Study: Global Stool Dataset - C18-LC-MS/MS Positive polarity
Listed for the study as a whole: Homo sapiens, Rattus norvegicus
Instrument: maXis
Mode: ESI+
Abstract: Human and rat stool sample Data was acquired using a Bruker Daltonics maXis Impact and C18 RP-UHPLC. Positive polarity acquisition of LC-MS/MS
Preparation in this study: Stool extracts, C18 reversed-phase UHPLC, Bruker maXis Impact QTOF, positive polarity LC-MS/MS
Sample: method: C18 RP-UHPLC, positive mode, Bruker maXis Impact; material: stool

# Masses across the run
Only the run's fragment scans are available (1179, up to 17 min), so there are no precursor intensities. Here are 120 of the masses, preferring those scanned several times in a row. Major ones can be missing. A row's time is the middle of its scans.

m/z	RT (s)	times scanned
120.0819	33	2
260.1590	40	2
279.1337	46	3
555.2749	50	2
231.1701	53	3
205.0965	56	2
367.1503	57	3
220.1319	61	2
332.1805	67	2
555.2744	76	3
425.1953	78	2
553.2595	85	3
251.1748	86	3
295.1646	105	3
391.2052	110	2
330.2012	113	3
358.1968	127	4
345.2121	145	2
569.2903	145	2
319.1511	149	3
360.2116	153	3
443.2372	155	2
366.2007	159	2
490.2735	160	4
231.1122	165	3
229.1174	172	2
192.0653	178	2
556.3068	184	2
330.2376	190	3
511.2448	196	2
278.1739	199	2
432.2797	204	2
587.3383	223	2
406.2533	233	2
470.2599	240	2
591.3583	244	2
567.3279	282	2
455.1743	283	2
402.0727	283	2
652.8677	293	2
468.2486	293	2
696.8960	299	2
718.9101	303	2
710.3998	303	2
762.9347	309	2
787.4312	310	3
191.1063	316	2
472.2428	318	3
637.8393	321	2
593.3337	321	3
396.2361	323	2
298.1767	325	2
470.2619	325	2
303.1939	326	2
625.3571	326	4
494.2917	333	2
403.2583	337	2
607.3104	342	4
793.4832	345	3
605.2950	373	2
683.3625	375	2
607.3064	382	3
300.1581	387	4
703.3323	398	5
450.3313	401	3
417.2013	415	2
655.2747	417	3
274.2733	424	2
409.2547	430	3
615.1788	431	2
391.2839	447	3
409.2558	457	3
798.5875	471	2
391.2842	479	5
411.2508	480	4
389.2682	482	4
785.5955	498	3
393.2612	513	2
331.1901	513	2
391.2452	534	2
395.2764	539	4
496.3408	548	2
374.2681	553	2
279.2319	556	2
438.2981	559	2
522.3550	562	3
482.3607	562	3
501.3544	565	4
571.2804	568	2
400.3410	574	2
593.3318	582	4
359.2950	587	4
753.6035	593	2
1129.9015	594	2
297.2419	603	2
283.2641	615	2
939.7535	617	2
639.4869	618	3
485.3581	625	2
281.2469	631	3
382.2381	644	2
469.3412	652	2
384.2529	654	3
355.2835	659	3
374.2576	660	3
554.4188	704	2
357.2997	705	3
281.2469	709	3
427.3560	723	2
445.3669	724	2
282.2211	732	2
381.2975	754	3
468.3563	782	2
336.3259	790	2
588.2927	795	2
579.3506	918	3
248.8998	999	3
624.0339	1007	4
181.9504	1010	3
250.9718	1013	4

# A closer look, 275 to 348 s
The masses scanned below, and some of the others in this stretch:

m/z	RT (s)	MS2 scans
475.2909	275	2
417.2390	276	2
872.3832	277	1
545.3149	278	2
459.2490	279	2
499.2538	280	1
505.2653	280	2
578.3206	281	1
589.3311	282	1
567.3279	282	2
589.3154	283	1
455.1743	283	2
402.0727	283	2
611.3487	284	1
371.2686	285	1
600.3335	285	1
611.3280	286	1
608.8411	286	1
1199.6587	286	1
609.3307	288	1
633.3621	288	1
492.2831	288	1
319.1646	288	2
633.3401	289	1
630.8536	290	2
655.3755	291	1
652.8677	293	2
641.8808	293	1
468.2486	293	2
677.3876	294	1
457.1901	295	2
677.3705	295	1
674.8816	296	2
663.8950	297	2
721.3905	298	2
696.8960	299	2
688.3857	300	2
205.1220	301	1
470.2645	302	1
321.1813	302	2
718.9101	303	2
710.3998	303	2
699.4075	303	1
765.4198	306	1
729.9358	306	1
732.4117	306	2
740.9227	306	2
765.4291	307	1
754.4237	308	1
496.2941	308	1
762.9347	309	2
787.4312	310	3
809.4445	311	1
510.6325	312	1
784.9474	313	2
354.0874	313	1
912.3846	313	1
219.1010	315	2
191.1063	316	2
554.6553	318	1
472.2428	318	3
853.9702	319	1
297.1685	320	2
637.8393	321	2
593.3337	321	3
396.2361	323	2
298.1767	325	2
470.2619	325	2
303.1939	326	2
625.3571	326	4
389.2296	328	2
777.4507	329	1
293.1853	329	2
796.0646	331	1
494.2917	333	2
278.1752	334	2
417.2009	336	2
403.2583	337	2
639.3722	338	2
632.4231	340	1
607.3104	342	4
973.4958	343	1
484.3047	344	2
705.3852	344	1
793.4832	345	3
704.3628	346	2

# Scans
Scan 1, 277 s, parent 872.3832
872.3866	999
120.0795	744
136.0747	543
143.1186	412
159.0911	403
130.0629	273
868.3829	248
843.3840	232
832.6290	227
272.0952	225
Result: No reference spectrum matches. No confident formula. Low-mass fragments fit 159.0911 C10H11N2+, 143.1186 C7H15N2O+.

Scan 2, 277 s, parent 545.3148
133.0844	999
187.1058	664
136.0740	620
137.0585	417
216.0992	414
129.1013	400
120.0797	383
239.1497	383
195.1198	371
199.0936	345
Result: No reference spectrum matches. No confident formula. Low-mass fragments fit 120.0797 C8H10N+.

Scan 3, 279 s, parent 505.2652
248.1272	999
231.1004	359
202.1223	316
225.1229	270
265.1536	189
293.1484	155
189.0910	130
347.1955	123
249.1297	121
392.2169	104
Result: Likely formula C25H36N4O7 ([M+H]+, ion C25H37N4O7+). Estimated probability 0.87.
Peak formulas, by exact mass:
- 392.2169 C20H30N3O5+ (loss of C5H7NO2)
- 347.1955 C19H27N2O4+ (loss of C6H10N2O3)
- 293.1484 C15H21N2O4+
- 265.1536 C14H21N2O3+
- 248.1272 C14H18NO3+
- 231.1004 C14H15O3+
- 225.1229 C11H17N2O3+
- 202.1223 C13H16NO+
- 189.0910 C12H13O2+
Candidates for C25H36N4O7 [M+H]+, with the chance of each:
- CC(=O)NC(C)C(=O)NC1C(=O)NC(C(C)C)C(=O)NC(C(=O)O)Cc2ccc(cc2)OC1C(C)C (in silico) 11%
- none of these 89%

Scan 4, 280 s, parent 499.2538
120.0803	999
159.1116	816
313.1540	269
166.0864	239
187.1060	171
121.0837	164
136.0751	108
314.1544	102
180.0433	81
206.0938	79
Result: Best ion formula, uncertain: C26H35N4O6+. Estimated probability 0.76.
Peak formulas, by exact mass:
- 313.1540 C18H21N2O3+ (loss of C8H14N2O3)
- 187.1060 C8H15N2O3+
- 166.0864 C9H12NO2+
- 159.1116 C7H15N2O2+
- 136.0751 C8H10NO+
- 120.0803 C8H10N+
Candidates for C26H34N4O6 [M+H]+, with the chance of each:
- CC(C)C(NC(=O)C(N)CO)C(=O)NC(Cc1ccccc1)C(=O)NC(Cc1ccccc1)C(=O)O (in silico) 12%
- none of these 88%

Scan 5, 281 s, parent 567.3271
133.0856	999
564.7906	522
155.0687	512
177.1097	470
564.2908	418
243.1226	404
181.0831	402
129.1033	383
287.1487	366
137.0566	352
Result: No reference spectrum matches. No confident formula.

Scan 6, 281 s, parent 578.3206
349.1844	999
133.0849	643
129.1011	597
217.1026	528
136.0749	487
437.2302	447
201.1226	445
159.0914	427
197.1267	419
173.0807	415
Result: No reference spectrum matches. No confident formula. Low-mass fragments fit 159.0914 C10H11N2+.

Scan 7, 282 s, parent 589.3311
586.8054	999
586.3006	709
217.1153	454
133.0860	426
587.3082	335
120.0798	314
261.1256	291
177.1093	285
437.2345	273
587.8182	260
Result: Best ion formula, uncertain: C29H45N6O7+. This spectrum alone may not be enough to confirm it. Estimated probability 0.59.
Peak formulas, by exact mass:
- 261.1256 C19H17O+
- 120.0798 C8H10N+

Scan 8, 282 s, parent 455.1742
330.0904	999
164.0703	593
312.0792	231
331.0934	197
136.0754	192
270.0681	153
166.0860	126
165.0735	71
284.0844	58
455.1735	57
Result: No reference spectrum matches. Formula candidates: C23H27N4O4S+, score 0.14.

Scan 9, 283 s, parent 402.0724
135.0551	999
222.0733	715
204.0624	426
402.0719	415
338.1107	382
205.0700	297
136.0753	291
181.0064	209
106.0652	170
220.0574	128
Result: [M+H]+ of C16H14F3N3O4S, probably Cc1c(OCC(F)(F)F)ccnc1CS(=O)(=O)c1nc2ccc(O)cc2[nH]1. Estimated probability 0.71. Likely class: Benzimidazoles.
Peak formulas, by exact mass:
- 402.0719 C16H15F3N3O4S+ precursor
- 338.1107 C16H15F3N3O2+ (loss of O2S)
- 136.0753 C8H10NO+
Candidates for C16H14F3N3O4S [M+H]+, with the chance of each:
- Cc1c(OCC(F)(F)F)ccnc1CS(=O)(=O)c1nc2ccc(O)cc2[nH]1 71%
- Cc1c(OCC(F)(F)F)cc[n+]([O-])c1CS(=O)(=O)c1nc2ccccc2[nH]1 4%
- none of these 25%

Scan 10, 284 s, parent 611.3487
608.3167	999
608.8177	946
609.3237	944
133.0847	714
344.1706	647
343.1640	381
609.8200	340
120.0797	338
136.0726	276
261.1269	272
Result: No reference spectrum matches. No confident formula. Low-mass fragments fit 120.0797 C8H10N+.

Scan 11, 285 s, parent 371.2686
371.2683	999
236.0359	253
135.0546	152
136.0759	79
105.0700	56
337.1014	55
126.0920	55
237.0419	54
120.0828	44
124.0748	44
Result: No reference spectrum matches. No confident formula. Low-mass fragments fit 136.0759 C8H10NO+, 126.0920 C7H12NO+, 105.0700 C8H9+.

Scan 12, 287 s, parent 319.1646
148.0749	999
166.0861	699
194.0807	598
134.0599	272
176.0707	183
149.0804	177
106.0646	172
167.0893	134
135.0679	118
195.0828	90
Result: Likely formula C17H22N2O4 ([M+H]+, ion C17H23N2O4+). Estimated probability 0.86.
Peak formulas, by exact mass:
- 194.0807 C10H12NO3+ (loss of C7H11NO)
- 176.0707 C10H10NO2+ (loss of C7H13NO2)
- 166.0861 C9H12NO2+ (loss of C8H11NO2)
- 148.0749 C9H10NO+ (loss of C8H13NO3)
- 135.0679 C8H9NO+•
- 134.0599 C8H8NO+ (loss of C9H15NO3)
- 106.0646 C7H8N+

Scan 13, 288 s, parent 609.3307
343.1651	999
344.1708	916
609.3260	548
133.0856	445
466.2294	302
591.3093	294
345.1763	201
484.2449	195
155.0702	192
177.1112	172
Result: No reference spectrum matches. No confident formula. Low-mass fragments fit 155.0702 C8H11O3+.

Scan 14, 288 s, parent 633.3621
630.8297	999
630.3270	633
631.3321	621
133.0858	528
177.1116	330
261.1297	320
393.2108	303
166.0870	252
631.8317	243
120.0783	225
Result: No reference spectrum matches. No confident formula. Low-mass fragments fit 133.0858 C6H13O3+.

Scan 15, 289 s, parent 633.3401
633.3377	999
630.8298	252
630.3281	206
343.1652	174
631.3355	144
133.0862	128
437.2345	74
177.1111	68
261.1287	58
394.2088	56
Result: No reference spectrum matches. No confident formula. Low-mass fragments fit 133.0862 C6H13O3+.

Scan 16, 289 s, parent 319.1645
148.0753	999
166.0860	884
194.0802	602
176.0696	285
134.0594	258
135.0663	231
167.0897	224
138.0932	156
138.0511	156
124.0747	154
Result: Likely formula C17H22N2O4 ([M+H]+, ion C17H23N2O4+). Estimated probability 0.84.
Peak formulas, by exact mass:
- 194.0802 C10H12NO3+ (loss of C7H11NO)
- 176.0696 C10H10NO2+ (loss of C7H13NO2)
- 166.0860 C9H12NO2+ (loss of C8H11NO2)
- 148.0753 C9H10NO+ (loss of C8H13NO3)
- 134.0594 C8H8NO+ (loss of C9H15NO3)
- 124.0747 C7H10NO+ (loss of C10H13NO3)

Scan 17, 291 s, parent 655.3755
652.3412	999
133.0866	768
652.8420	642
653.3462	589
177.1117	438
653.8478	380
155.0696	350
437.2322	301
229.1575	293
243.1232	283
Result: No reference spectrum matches. No confident formula. Low-mass fragments fit 133.0866 C6H13O3+.

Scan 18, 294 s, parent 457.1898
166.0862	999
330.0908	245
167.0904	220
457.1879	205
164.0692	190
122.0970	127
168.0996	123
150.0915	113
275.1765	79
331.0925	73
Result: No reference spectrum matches. No confident formula. Low-mass fragments fit 150.0915 C9H12NO+, 122.0970 C8H12N+.

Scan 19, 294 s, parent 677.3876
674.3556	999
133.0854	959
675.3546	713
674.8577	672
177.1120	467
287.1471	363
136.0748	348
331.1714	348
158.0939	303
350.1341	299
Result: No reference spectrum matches. No confident formula.

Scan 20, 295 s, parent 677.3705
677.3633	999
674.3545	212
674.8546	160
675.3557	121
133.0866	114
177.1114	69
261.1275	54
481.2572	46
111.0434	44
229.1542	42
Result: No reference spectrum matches. No confident formula. Low-mass fragments fit 133.0866 C6H13O3+.

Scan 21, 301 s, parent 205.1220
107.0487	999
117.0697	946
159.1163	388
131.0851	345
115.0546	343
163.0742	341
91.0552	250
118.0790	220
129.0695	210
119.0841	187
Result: [M+H-H2O]+ of C13H18O3, probably 2-Hydroxyibuprofen, CC(C(=O)O)c1ccc(CC(C)(C)O)cc1. Estimated probability 0.88. Likely class: Phenylpropanoic acids.
Peak formulas, by exact mass:
- 163.0742 C10H11O2+ (loss of C3H6)
- 159.1163 C12H15+ (loss of CH2O2)
- 131.0851 C10H11+ (loss of C3H6O2)
- 129.0695 C10H9+ (loss of C3H8O2)
- 117.0697 C9H9+ (loss of C4H8O2)
- 115.0546 C9H7+ (loss of C4H10O2)
- 107.0487 C7H7O+ (loss of C6H10O)
Candidates for C13H18O3 [M+H-H2O]+, with the chance of each:
- 2-Hydroxyibuprofen, CC(C(=O)O)c1ccc(CC(C)(C)O)cc1 88%
- none of these 12%

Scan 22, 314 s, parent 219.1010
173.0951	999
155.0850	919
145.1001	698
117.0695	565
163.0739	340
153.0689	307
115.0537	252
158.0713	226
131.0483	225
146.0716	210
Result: The ion is C13H15O3+. Estimated probability 1.00.
Peak formulas, by exact mass:
- 173.0951 C12H13O+ (loss of CH2O2)
- 163.0739 C10H11O2+ (loss of C3H4O)
- 158.0713 C11H10O+•
- 155.0850 C12H11+ (loss of CH2O2 + H2O)
- 153.0689 C12H9+
- 146.0716 C10H10O+•
- 145.1001 C11H13+ (loss of C2H2O3)
- 131.0483 C9H7O+ (loss of C4H8O2)
- 117.0695 C9H9+ (loss of C4H6O3)
- 115.0537 C9H7+ (loss of C4H8O3)

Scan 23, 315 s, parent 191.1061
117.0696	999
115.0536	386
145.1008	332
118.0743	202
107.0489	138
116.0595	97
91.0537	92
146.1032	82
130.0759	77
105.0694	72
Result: The ion is C12H15O2+. Estimated probability 1.00.
Peak formulas, by exact mass:
- 145.1008 C11H13+ (loss of CH2O2)
- 117.0696 C9H9+ (loss of C3H6O2)
- 115.0536 C9H7+ (loss of C3H8O2)
- 107.0489 C7H7O+ (loss of C5H8O)
- 105.0694 C8H9+ (loss of C4H6O2)
- 91.0537 C7H7+ (loss of C5H8O2)

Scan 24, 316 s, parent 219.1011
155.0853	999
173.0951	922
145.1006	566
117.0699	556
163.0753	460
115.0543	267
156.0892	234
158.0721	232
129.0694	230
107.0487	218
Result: The ion is C13H15O3+. Estimated probability 1.00.
Peak formulas, by exact mass:
- 173.0951 C12H13O+ (loss of CH2O2)
- 163.0753 C10H11O2+ (loss of C3H4O)
- 158.0721 C11H10O+•
- 155.0853 C12H11+ (loss of CH2O2 + H2O)
- 145.1006 C11H13+ (loss of C2H2O3)
- 129.0694 C10H9+ (loss of C3H6O3)
- 117.0699 C9H9+ (loss of C4H6O3)
- 115.0543 C9H7+ (loss of C4H8O3)
- 107.0487 C7H7O+ (loss of C6H8O2)

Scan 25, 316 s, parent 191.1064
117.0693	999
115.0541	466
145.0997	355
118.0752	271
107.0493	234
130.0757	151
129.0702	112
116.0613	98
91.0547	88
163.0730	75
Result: The ion is C12H15O2+. Estimated probability 1.00.
Peak formulas, by exact mass:
- 129.0702 C10H9+ (loss of C2H6O2)
- 117.0693 C9H9+ (loss of C3H6O2)
- 115.0541 C9H7+ (loss of C3H8O2)
- 107.0493 C7H7O+ (loss of C5H8O)
- 91.0547 C7H7+ (loss of C5H8O2)

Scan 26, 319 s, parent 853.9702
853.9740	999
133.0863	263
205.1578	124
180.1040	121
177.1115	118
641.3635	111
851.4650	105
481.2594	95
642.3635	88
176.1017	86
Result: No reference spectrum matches. No confident formula. Low-mass fragments fit 133.0863 C6H13O3+.

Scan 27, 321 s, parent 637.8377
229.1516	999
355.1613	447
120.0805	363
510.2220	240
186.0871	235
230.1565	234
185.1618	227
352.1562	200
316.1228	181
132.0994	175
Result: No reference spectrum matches. No confident formula. Low-mass fragments fit 120.0805 C8H10N+.

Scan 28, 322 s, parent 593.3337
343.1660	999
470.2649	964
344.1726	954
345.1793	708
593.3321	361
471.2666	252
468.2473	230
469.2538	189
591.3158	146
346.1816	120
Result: Likely formula C33H44N4O6 ([M+H]+, ion C33H45N4O6+). Estimated probability 0.98. Likely class: Tetrapyrroles and derivatives.
Peak formulas, by exact mass:
- 593.3321 C33H45N4O6+ precursor
- 469.2538 C26H35N3O5+•
- 468.2473 C26H34N3O5+ (loss of C7H11NO)
- 345.1793 C19H25N2O4+
- 343.1660 C19H23N2O4+

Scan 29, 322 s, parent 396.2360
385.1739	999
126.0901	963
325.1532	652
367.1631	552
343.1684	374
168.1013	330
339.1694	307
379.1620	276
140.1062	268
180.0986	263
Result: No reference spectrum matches. No confident formula.

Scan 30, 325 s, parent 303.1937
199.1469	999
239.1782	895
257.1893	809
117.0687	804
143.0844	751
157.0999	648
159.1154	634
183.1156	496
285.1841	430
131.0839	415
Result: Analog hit: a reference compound | CC1C(=O)CC2C3CCC(C(=O)O)C12CC3(C)CO | [M+H-H2O]+ | delta +54.0470 | +C4H6. 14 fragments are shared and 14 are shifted. Ion formula C19H27O3+. The formula is firmer than the structure.
Peak formulas, by exact mass:
- 285.1841 C19H25O2+ (loss of H2O)
- 257.1893 C18H25O+ (loss of CH2O2)
- 239.1782 C18H23+ (loss of CH2O2 + H2O)
- 199.1469 C15H19+ (loss of C4H8O3)
- 183.1156 C14H15+ (loss of C5H12O3)
- 159.1154 C12H15+ (loss of C7H12O3)
- 157.0999 C12H13+ (loss of C7H14O3)
- 143.0844 C11H11+ (loss of C8H16O3)
- 117.0687 C9H9+ (loss of C10H18O3)

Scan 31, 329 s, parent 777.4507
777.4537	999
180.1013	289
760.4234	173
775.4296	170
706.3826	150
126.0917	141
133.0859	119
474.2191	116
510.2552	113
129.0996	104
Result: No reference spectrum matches. No confident formula. Losses from the precursor: NH3 to 760.4234. Low-mass fragments fit 133.0859 C6H13O3+, 126.0917 C7H12NO+.

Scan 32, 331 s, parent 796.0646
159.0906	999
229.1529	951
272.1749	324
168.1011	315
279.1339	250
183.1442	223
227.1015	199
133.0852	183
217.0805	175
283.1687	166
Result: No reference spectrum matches. No confident formula. Low-mass fragments fit 159.0906 C10H11N2+.

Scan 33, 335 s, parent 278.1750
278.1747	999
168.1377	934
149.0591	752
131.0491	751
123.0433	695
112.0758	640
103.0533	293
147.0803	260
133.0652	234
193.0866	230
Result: Likely formula C16H23NO3 ([M+H]+, ion C16H24NO3+). Estimated probability 0.79.
Peak formulas, by exact mass:
- 278.1747 C16H24NO3+ precursor
- 193.0866 C11H13O3+ (loss of C5H11N)
- 168.1377 C10H18NO+ (loss of C6H6O2)
- 149.0591 C9H9O2+ (loss of C7H15NO)
- 147.0803 C10H11O+ (loss of C6H13NO2)
- 133.0652 C9H9O+ (loss of C7H15NO2)
- 131.0491 C9H7O+ (loss of C7H17NO2)
- 123.0433 C7H7O2+ (loss of C9H17NO)
- 112.0758 C6H10NO+ (loss of C10H14O2)
- 103.0533 C8H7+ (loss of C8H17NO3)
Candidates for C16H23NO3 [M+H]+, with the chance of each:
- O=C(CCCCc1ccc(O)c(O)c1)N1CCCCC1 44%
- none of these 56%

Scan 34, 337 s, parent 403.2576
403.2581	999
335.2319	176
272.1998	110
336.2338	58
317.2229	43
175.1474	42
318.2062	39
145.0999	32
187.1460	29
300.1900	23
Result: [M+H]+ of C23H34N2O4, probably Mandelicacidbenzylester, CC(C)(NC(=O)C1CCC2C3CCC4NC(=O)C=CC4(C)C3CCC12C)C(=O)O. Estimated probability 0.73.
Peak formulas, by exact mass:
- 403.2581 C23H35N2O4+ precursor
- 335.2319 C19H31N2O3+ (loss of C4H4O)
- 318.2062 C19H28NO3+ (loss of C4H7NO)
- 317.2229 C19H29N2O2+ (loss of C4H6O2)
- 272.1998 C18H26NO+ (loss of C5H9NO3)
- 175.1474 C13H19+
- 145.0999 C11H13+
Candidates for C23H34N2O4 [M+H]+, with the chance of each:
- Mandelicacidbenzylester, CC(C)(NC(=O)C1CCC2C3CCC4NC(=O)C=CC4(C)C3CCC12C)C(=O)O 73%
- none of these 27%

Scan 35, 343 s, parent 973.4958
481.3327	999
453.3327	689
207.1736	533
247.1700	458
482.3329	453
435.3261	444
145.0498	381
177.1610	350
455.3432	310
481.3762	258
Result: [M+H]+ of C48H76O20; a weak lead is Esculentoside L, COC(=O)C1(C)CCC2(C(=O)OC3OC(CO)C(O)C(O)C3O)CCC3(C)C(=CCC4C5(C)CCC(OC6OCC(OC7OC(CO)C(O)C(O)C7O)C(O)C6O)C(C)(CO)C5CCC43C)C2C1 or something close to it. Estimated probability 0.50. Likely class: Prenol lipids.
Peak formulas, by exact mass:
- 453.3327 C30H45O3+
- 435.3261 C30H43O2+
- 247.1700 C16H23O2+
- 207.1736 C14H23O+
- 145.0498 C6H9O4+
Candidates for C48H76O20 [M+H]+, with the chance of each:
- Esculentoside L, COC(=O)C1(C)CCC2(C(=O)OC3OC(CO)C(O)C(O)C3O)CCC3(C)C(=CCC4C5(C)CCC(OC6OCC(OC7OC(CO)C(O)C(O)C7O)C(O)C6O)C(C)(CO)C5CCC43C)C2C1 39%
- COC(=O)C1(C)CCC2(C(=O)OC3OC(CO)C(O)C(O)C3O)CCC3(C)C(=CCC4C5(C)CCC(OC6OCC(O)C(OC7OC(CO)C(O)C(O)C7O)C6O)C(C)(CO)C5CCC43C)C2C1 8%
- CC1(C)CCC2(C(=O)OC3OC(CO)C(O)C(O)C3O)CCC3(C)C(=CCC4C5(C)CCC(OC6OC(CO)C(O)C(OC7OC(C(=O)O)C(O)C(O)C7O)C6O)C(C)(CO)C5CCC43C)C2C1 4%
- none of these 49%

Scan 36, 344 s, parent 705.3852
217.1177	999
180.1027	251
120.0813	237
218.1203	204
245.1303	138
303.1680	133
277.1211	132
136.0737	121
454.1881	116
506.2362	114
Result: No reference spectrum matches. No confident formula. Low-mass fragments fit 120.0813 C8H10N+.

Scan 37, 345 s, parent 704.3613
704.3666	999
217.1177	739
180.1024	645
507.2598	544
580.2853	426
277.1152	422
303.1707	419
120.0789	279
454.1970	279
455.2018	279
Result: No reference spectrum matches. No confident formula.

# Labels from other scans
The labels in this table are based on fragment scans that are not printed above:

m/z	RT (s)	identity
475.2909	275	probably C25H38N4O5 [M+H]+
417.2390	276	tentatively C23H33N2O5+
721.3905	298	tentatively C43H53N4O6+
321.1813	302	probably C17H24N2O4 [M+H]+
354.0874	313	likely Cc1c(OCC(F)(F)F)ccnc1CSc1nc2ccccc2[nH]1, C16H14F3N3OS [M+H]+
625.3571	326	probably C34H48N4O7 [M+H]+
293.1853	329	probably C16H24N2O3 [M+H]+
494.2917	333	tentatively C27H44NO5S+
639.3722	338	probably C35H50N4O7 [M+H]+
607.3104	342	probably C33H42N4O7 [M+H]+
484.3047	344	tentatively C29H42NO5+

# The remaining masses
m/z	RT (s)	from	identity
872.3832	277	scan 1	unknown
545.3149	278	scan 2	unknown
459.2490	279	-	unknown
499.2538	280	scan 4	tentatively C26H35N4O6+
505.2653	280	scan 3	probably C25H36N4O7 [M+H]+
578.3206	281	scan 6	unknown
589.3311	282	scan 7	tentatively C29H45N6O7+
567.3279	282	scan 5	unknown
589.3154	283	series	probably a PEG-type polymer or detergent, one of a series with steps of C2H4O
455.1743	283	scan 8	unknown
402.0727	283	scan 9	likely Cc1c(OCC(F)(F)F)ccnc1CS(=O)(=O)c1nc2ccc(O)cc2[nH]1, C16H14F3N3O4S [M+H]+
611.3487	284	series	probably a PEG-type polymer or detergent, one of a series with steps of C2H4O
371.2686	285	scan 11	unknown
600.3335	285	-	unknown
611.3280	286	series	probably a PEG-type polymer or detergent, one of a series with steps of C2H4O
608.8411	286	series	probably a PEG-type polymer or detergent, one of a series with steps of C2H4O
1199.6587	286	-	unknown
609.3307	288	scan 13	unknown
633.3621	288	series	probably a PEG-type polymer or detergent, one of a series with steps of C2H4O
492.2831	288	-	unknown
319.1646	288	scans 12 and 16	probably C17H22N2O4 [M+H]+
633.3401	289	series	probably a PEG-type polymer or detergent, one of a series with steps of C2H4O
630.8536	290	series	probably a PEG-type polymer or detergent, one of a series with steps of C2H4O
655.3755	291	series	probably a PEG-type polymer or detergent, one of a series with steps of C2H4O
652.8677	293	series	probably a PEG-type polymer or detergent, one of a series with steps of C2H4O
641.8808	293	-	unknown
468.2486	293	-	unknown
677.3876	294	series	probably a PEG-type polymer or detergent, one of a series with steps of C2H4O
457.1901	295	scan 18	unknown
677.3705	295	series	probably a PEG-type polymer or detergent, one of a series with steps of C2H4O
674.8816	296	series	probably a PEG-type polymer or detergent, one of a series with steps of C2H4O
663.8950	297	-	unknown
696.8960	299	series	probably a PEG-type polymer or detergent, one of a series with steps of C2H4O
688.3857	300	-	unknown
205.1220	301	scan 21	likely 2-Hydroxyibuprofen, C13H18O3 [M+H-H2O]+
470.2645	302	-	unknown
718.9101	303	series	probably a PEG-type polymer or detergent, one of a series with steps of C2H4O
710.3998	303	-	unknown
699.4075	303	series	probably a PEG-type polymer or detergent, one of a series with steps of C2H4O
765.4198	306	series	probably a PEG-type polymer or detergent, one of a series with steps of C2H4O
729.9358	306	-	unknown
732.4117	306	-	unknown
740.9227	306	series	probably a PEG-type polymer or detergent, one of a series with steps of C2H4O
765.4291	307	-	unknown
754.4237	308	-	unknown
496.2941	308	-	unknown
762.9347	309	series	probably a PEG-type polymer or detergent, one of a series with steps of C2H4O
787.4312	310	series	probably a PEG-type polymer or detergent, one of a series with steps of C2H4O
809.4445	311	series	probably a PEG-type polymer or detergent, one of a series with steps of C2H4O
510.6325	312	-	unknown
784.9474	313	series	probably a PEG-type polymer or detergent, one of a series with steps of C2H4O
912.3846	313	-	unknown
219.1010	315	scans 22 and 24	C13H15O3+
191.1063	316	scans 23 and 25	C12H15O2+
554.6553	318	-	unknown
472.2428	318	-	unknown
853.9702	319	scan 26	unknown
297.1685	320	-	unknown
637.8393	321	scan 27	unknown
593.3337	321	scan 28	probably C33H44N4O6 [M+H]+
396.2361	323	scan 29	unknown
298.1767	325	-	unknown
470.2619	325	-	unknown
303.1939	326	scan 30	C19H27O3+
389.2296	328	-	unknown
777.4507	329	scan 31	unknown
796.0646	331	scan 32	unknown
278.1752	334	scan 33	probably C16H23NO3 [M+H]+
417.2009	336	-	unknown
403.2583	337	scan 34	likely Mandelicacidbenzylester, C23H34N2O4 [M+H]+
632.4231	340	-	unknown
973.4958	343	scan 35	tentatively Esculentoside L or an isomer, C48H76O20 [M+H]+
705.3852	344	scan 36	unknown
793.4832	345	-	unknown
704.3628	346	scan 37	unknown